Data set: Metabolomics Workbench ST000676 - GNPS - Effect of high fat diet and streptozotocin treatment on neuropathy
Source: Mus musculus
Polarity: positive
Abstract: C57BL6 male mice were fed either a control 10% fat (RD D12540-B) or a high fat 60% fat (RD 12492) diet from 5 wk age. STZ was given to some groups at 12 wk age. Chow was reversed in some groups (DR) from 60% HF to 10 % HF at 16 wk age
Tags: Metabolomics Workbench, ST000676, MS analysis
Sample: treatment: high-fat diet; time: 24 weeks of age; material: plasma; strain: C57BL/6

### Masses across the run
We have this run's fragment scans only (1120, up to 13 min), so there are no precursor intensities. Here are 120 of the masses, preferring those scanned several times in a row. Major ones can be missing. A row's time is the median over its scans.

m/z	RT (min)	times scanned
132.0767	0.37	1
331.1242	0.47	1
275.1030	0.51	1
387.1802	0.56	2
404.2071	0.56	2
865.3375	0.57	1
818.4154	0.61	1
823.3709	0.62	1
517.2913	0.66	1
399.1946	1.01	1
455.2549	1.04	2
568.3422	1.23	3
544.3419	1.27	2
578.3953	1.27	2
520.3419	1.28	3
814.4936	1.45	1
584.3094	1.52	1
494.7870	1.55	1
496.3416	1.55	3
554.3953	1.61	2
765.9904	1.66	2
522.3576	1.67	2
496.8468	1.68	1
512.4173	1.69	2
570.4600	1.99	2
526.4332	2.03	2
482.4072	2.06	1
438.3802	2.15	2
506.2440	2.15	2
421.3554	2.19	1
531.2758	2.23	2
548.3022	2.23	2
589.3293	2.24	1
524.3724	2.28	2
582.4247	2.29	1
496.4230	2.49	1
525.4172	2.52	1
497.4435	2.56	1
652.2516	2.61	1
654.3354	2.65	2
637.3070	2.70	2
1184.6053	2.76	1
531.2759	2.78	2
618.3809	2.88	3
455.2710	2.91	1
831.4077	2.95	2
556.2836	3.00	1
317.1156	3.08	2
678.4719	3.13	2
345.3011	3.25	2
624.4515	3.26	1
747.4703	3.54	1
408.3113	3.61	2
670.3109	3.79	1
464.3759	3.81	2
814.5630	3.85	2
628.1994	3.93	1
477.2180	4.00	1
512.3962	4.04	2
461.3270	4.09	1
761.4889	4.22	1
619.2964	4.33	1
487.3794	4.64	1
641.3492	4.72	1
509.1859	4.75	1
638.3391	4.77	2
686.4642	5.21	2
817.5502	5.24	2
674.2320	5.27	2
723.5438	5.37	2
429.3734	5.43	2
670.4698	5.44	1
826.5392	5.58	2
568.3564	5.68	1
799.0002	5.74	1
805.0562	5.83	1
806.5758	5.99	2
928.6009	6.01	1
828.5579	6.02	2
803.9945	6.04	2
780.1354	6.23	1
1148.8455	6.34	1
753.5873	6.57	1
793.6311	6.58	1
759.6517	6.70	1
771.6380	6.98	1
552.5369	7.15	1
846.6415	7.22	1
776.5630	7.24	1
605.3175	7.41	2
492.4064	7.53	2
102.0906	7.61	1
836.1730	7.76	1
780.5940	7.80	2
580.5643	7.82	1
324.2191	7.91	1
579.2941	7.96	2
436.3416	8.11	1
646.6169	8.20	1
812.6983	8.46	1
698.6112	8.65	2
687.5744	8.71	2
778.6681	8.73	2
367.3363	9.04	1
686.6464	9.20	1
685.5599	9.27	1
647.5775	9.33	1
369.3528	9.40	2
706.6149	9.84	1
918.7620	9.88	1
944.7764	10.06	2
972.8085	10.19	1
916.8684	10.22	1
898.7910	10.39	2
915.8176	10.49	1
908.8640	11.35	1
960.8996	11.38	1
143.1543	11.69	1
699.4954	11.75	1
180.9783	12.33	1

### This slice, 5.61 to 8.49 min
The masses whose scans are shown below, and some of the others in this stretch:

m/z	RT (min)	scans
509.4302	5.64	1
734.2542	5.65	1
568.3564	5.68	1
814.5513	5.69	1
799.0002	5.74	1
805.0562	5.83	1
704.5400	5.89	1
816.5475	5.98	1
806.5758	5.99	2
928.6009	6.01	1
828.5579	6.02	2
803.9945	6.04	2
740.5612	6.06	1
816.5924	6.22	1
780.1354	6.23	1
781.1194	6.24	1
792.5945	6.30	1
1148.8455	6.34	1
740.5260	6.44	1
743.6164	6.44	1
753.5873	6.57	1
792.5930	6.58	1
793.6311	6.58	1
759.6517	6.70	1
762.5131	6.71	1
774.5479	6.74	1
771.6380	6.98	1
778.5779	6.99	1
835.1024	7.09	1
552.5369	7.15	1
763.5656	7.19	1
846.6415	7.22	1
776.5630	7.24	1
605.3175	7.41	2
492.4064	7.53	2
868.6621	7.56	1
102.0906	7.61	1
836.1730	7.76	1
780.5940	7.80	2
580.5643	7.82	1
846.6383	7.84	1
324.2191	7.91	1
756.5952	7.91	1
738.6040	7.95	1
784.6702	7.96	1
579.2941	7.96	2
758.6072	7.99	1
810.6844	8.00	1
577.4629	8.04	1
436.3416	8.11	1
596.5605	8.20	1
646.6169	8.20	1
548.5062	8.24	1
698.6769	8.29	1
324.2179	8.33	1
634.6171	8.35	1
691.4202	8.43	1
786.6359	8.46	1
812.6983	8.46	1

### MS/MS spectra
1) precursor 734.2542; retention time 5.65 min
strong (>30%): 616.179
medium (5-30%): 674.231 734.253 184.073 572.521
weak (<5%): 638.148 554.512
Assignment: Neutral losses: C2H4O2 to 674.231. Tentative formulas, best first: C31H44NO19+, score 0.08.

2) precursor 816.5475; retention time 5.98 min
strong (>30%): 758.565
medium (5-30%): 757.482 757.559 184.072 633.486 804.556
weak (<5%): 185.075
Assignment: Tentative composition C45H80NNaO8P+. This scan alone may not settle the call.

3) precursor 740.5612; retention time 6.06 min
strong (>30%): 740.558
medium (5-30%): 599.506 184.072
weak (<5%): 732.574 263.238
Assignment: The ion is C42H79NO7P+.
Fragment ions:
- 740.558 = C42H79NO7P+ (precursor)
- 599.506 = C39H67O4+
- 184.072 = C5H15NO4P+

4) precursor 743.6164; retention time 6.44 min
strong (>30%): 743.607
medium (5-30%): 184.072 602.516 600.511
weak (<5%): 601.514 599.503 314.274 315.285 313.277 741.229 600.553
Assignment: Ion C42H84N2O6P+, likely [M+H]+ of C42H83N2O6P; structure open. Likely class: Sphingolipids.
Fragment ions:
- 743.607 = C42H84N2O6P+ (precursor)
- 600.511 = C35H71NO4P+
- 184.072 = C5H15NO4P+

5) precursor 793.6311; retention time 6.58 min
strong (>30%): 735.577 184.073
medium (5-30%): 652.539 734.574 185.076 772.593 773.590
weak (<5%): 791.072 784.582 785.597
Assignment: Tentatively the lipid SM 41:5;O2 (C46H85N2O6P, [M+H]+).
Fragment ions:
- 735.577 = C43H80N2O5P+ (loss of C3H6O)
- 184.073 = C5H15NO4P+

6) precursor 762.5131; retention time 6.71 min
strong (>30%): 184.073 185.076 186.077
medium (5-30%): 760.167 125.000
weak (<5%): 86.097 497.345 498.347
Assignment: Tentative composition C41H74NNaO8P+. Likely class: Glycerophospholipids.
Fragment ions:
- 186.077 = C8H12NO4+

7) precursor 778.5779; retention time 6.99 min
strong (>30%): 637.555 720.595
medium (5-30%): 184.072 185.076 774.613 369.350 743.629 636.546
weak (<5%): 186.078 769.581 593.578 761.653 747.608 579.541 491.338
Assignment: The ion is C45H81NO7P+. Likely class: Glycerophospholipids.
Fragment ions:
- 637.555 = C43H73O3+
- 636.546 = C39H75NO3P+
- 369.350 = C27H45+
- 184.072 = C5H15NO4P+

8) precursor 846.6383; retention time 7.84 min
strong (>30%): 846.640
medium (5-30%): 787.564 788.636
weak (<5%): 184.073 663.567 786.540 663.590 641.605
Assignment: Lipid PC O-40:4 (C48H90NO7P, [M+Na]+); chains and positions are not fixed.
Fragment ions:
- 846.640 = C48H90NNaO7P+ (precursor)
- 787.564 = C45H81NaO7P+ (loss of C3H9N)

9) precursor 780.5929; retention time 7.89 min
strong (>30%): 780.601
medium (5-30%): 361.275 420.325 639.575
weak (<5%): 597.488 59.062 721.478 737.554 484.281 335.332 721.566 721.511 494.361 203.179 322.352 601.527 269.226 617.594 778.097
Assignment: Tentative: PE O-40:5 (C45H82NO7P, [M+H]+). Belongs to ether phosphatidylethanolamine.
Fragment ions:
- 639.575 = C43H75O3+
- 494.361 = C25H53NO6P+
- 484.281 = C25H43NO6P+
- 361.275 = C23H37O3+
- 335.332 = C23H43O+
- 269.226 = C20H29+
- 203.179 = C15H23+

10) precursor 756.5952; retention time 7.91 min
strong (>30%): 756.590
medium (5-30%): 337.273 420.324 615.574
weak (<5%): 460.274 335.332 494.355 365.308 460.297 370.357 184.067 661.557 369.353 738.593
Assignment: Ion C43H83NO7P+, likely [M+H]+ of C43H82NO7P; structure open. Likely class: Glycerophospholipids.
Fragment ions:
- 756.590 = C43H83NO7P+ (precursor)
- 615.574 = C41H75O3+
- 420.324 = C22H47NO4P+
- 337.273 = C21H37O3+
- 335.332 = C23H43O+

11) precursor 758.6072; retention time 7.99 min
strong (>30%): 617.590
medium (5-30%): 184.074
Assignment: The ion is C43H85NO7P+. Likely class: Glycerophospholipids.
Fragment ions:
- 617.590 = C41H77O3+
- 184.074 = C5H15NO4P+

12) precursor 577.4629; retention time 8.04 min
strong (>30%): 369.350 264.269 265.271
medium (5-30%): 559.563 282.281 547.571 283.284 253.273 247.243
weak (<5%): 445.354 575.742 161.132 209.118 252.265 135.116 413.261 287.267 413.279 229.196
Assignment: Ion C39H61O3+, likely [M+H]+ of C39H60O3; structure open.

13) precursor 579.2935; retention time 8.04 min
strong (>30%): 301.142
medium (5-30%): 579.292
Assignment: The ion is C32H44NaO8+. This scan alone may not settle the call.

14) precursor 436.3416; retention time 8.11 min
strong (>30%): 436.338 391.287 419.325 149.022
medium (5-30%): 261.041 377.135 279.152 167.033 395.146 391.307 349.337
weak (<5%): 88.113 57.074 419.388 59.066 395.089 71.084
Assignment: Tentative composition C26H46NO4+. Likely class: Benzene and substituted derivatives. This scan alone may not settle the call.
Structure candidates for C26H42O4 [M+NH4]+, most likely first:
- 15% Diisononyl phthalate, CC(C)CCCCCCOC(=O)c1ccccc1C(=O)OCCCCCCC(C)C
- 6% Octyl decyl phthalate, CCCCCCCCCCOC(=O)c1ccccc1C(=O)OCCCCCCCC
- 5% Dinonyl phthalate, CCCCCCCCCOC(=O)c1ccccc1C(=O)OCCCCCCCCC
- 4% CCCCCCCCCCOC(=O)c1ccccc1C(=O)OC(C)CCCC(C)C
- 3% 1-O-decyl 2-O-(2-propylpentyl) benzene-1,2-dicarboxylate, CCCCCCCCCCOC(=O)c1ccccc1C(=O)OCC(CCC)CCC
- 67% none of these
Fragment ions:
- 436.338 = C26H46NO4+ (precursor)
- 391.287 = C24H39O4+ (loss of C2H7N)
- 167.033 = C8H7O4+
- 149.022 = C8H5O3+

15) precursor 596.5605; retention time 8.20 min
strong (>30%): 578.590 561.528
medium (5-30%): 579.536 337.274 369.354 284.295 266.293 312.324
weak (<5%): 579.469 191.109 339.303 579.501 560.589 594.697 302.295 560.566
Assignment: The ion is C37H74NO4+.

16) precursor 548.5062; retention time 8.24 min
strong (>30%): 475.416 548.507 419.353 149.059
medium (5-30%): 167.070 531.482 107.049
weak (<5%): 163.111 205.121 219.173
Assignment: [M+NH4]+ of C35H62O3; probably Irganox 1076, CCCCCCCCCCCCCCCCCCOC(=O)CCc1cc(C(C)(C)C)c(O)c(C(C)(C)C)c1 or a near isomer. Likely class: Fatty Acyls.
Fragment ions:
- 548.507 = C35H66NO3+ (precursor)
- 531.482 = C35H63O3+ (loss of NH3)
- 475.416 = C31H55O3+ (loss of C4H11N)
- 419.353 = C27H47O3+
- 167.070 = C9H11O3+
- 163.111 = C11H15O+
- 149.059 = C9H9O2+
- 107.049 = C7H7O+

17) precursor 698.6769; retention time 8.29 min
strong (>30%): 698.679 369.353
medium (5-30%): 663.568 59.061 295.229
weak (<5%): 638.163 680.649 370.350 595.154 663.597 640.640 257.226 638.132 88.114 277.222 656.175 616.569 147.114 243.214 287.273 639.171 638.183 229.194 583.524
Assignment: Tentatively CCCCCCCCCCCCCCCCCCCC(=O)OC1CCC2(C)C(=CCC3C2CCC2(C)C(C(C)CCCC(C)C)CCC32)C1 or a related isomer (C47H84O2, [M+NH4]+). This scan alone may not settle the call.
Structure candidates for C47H84O2 [M+NH4]+, most likely first:
- 29% CCCCCCCCCCCCCCCCCCCC(=O)OC1CCC2(C)C(=CCC3C2CCC2(C)C(C(C)CCCC(C)C)CCC32)C1
- 71% none of these
Fragment ions:
- 698.679 = C47H88NO2+ (precursor)
- 370.350 = C26H44N+
- 369.353 = C27H45+

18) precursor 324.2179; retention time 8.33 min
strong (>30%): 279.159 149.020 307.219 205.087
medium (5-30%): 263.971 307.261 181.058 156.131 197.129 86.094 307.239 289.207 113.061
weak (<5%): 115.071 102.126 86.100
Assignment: Tentative composition C18H30NO4+. This scan alone may not settle the call.

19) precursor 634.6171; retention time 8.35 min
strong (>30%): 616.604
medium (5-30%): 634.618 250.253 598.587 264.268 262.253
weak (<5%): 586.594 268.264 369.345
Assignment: Ion C41H80NO3+, likely [M+H]+ of C41H79NO3; structure open. Likely class: Sphingolipids.
Fragment ions:
- 634.618 = C41H80NO3+ (precursor)
- 616.604 = C41H78NO2+ (loss of H2O)
- 598.587 = C41H76NO+ (loss of 2 H2O)
- 264.268 = C18H34N+
- 262.253 = C18H32N+
- 250.253 = C17H32N+

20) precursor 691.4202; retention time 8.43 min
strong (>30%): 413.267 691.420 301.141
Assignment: The ion is C40H60NaO8+. This scan alone may not settle the call.

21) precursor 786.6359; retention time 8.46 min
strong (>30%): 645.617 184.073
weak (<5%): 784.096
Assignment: Tentative composition C45H89NO7P+.
Fragment ions:
- 645.617 = C43H81O3+
- 184.073 = C5H15NO4P+

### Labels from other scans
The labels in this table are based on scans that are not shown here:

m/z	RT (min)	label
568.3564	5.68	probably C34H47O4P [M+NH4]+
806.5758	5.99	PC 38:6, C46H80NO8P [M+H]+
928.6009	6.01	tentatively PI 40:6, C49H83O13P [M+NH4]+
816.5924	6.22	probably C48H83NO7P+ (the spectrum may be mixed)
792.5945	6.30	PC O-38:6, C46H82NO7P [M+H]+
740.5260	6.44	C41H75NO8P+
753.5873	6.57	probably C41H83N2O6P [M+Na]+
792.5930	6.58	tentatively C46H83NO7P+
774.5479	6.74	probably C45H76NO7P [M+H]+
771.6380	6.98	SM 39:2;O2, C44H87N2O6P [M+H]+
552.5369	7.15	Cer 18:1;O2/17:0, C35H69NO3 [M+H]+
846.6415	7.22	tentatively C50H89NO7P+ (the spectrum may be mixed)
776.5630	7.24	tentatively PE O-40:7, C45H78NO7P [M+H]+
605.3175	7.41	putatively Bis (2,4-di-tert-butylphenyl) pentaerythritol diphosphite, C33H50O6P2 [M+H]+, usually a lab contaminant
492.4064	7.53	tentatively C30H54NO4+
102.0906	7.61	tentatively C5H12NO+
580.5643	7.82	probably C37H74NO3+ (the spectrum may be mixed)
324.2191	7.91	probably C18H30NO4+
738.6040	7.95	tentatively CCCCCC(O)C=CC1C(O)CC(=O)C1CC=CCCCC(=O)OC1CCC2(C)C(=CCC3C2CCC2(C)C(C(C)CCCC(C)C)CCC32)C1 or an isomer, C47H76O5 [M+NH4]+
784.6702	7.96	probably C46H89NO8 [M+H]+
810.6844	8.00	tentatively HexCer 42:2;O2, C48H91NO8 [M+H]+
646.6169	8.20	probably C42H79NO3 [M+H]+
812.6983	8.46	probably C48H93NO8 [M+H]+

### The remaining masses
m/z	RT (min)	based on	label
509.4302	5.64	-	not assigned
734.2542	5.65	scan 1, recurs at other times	not assigned (perhaps background, or a peak's tail)
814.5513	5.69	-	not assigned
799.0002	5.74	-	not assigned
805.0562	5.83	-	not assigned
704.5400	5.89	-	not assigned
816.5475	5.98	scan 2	tentatively C45H80NNaO8P+
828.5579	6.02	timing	probably [M+Na]+ of the molecule that gives 806.5758 (PC 38:6)
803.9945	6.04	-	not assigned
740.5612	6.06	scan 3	C42H79NO7P+
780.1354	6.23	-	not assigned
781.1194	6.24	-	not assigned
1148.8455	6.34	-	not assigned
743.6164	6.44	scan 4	probably C42H83N2O6P [M+H]+
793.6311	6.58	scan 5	tentatively SM 41:5;O2, C46H85N2O6P [M+H]+
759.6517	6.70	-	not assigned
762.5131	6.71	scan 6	tentatively C41H74NNaO8P+
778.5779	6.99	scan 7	C45H81NO7P+
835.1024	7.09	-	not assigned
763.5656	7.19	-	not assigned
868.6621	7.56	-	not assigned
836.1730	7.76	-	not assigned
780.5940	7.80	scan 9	tentatively PE O-40:5 or an isomer, C45H82NO7P [M+H]+
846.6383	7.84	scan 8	PC O-40:4, C48H90NO7P [M+Na]+
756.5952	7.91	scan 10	probably C43H82NO7P [M+H]+
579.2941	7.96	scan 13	probably C32H44NaO8+
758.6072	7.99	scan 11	C43H85NO7P+
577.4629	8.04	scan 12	probably C39H60O3 [M+H]+
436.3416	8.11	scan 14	tentatively C26H46NO4+
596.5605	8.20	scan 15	probably C37H74NO4+
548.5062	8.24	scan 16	likely Irganox 1076 or an isomer, C35H62O3 [M+NH4]+, usually a lab contaminant
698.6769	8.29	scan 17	tentatively CCCCCCCCCCCCCCCCCCCC(=O)OC1CCC2(C)C(=CCC3C2CCC2(C)C(C(C)CCCC(C)C)CCC32)C1 or an isomer, C47H84O2 [M+NH4]+
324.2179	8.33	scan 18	tentatively C18H30NO4+
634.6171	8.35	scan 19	probably C41H79NO3 [M+H]+
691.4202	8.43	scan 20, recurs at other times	probably C40H60NaO8+ (perhaps background, or a peak's tail)
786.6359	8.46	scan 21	tentatively C45H89NO7P+

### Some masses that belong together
- At 5.99 min, 2 masses probably come from one molecule, PC 38:6 (C46H80NO8P): 806.5758 [M+H]+ and 828.5579 [M+Na]+.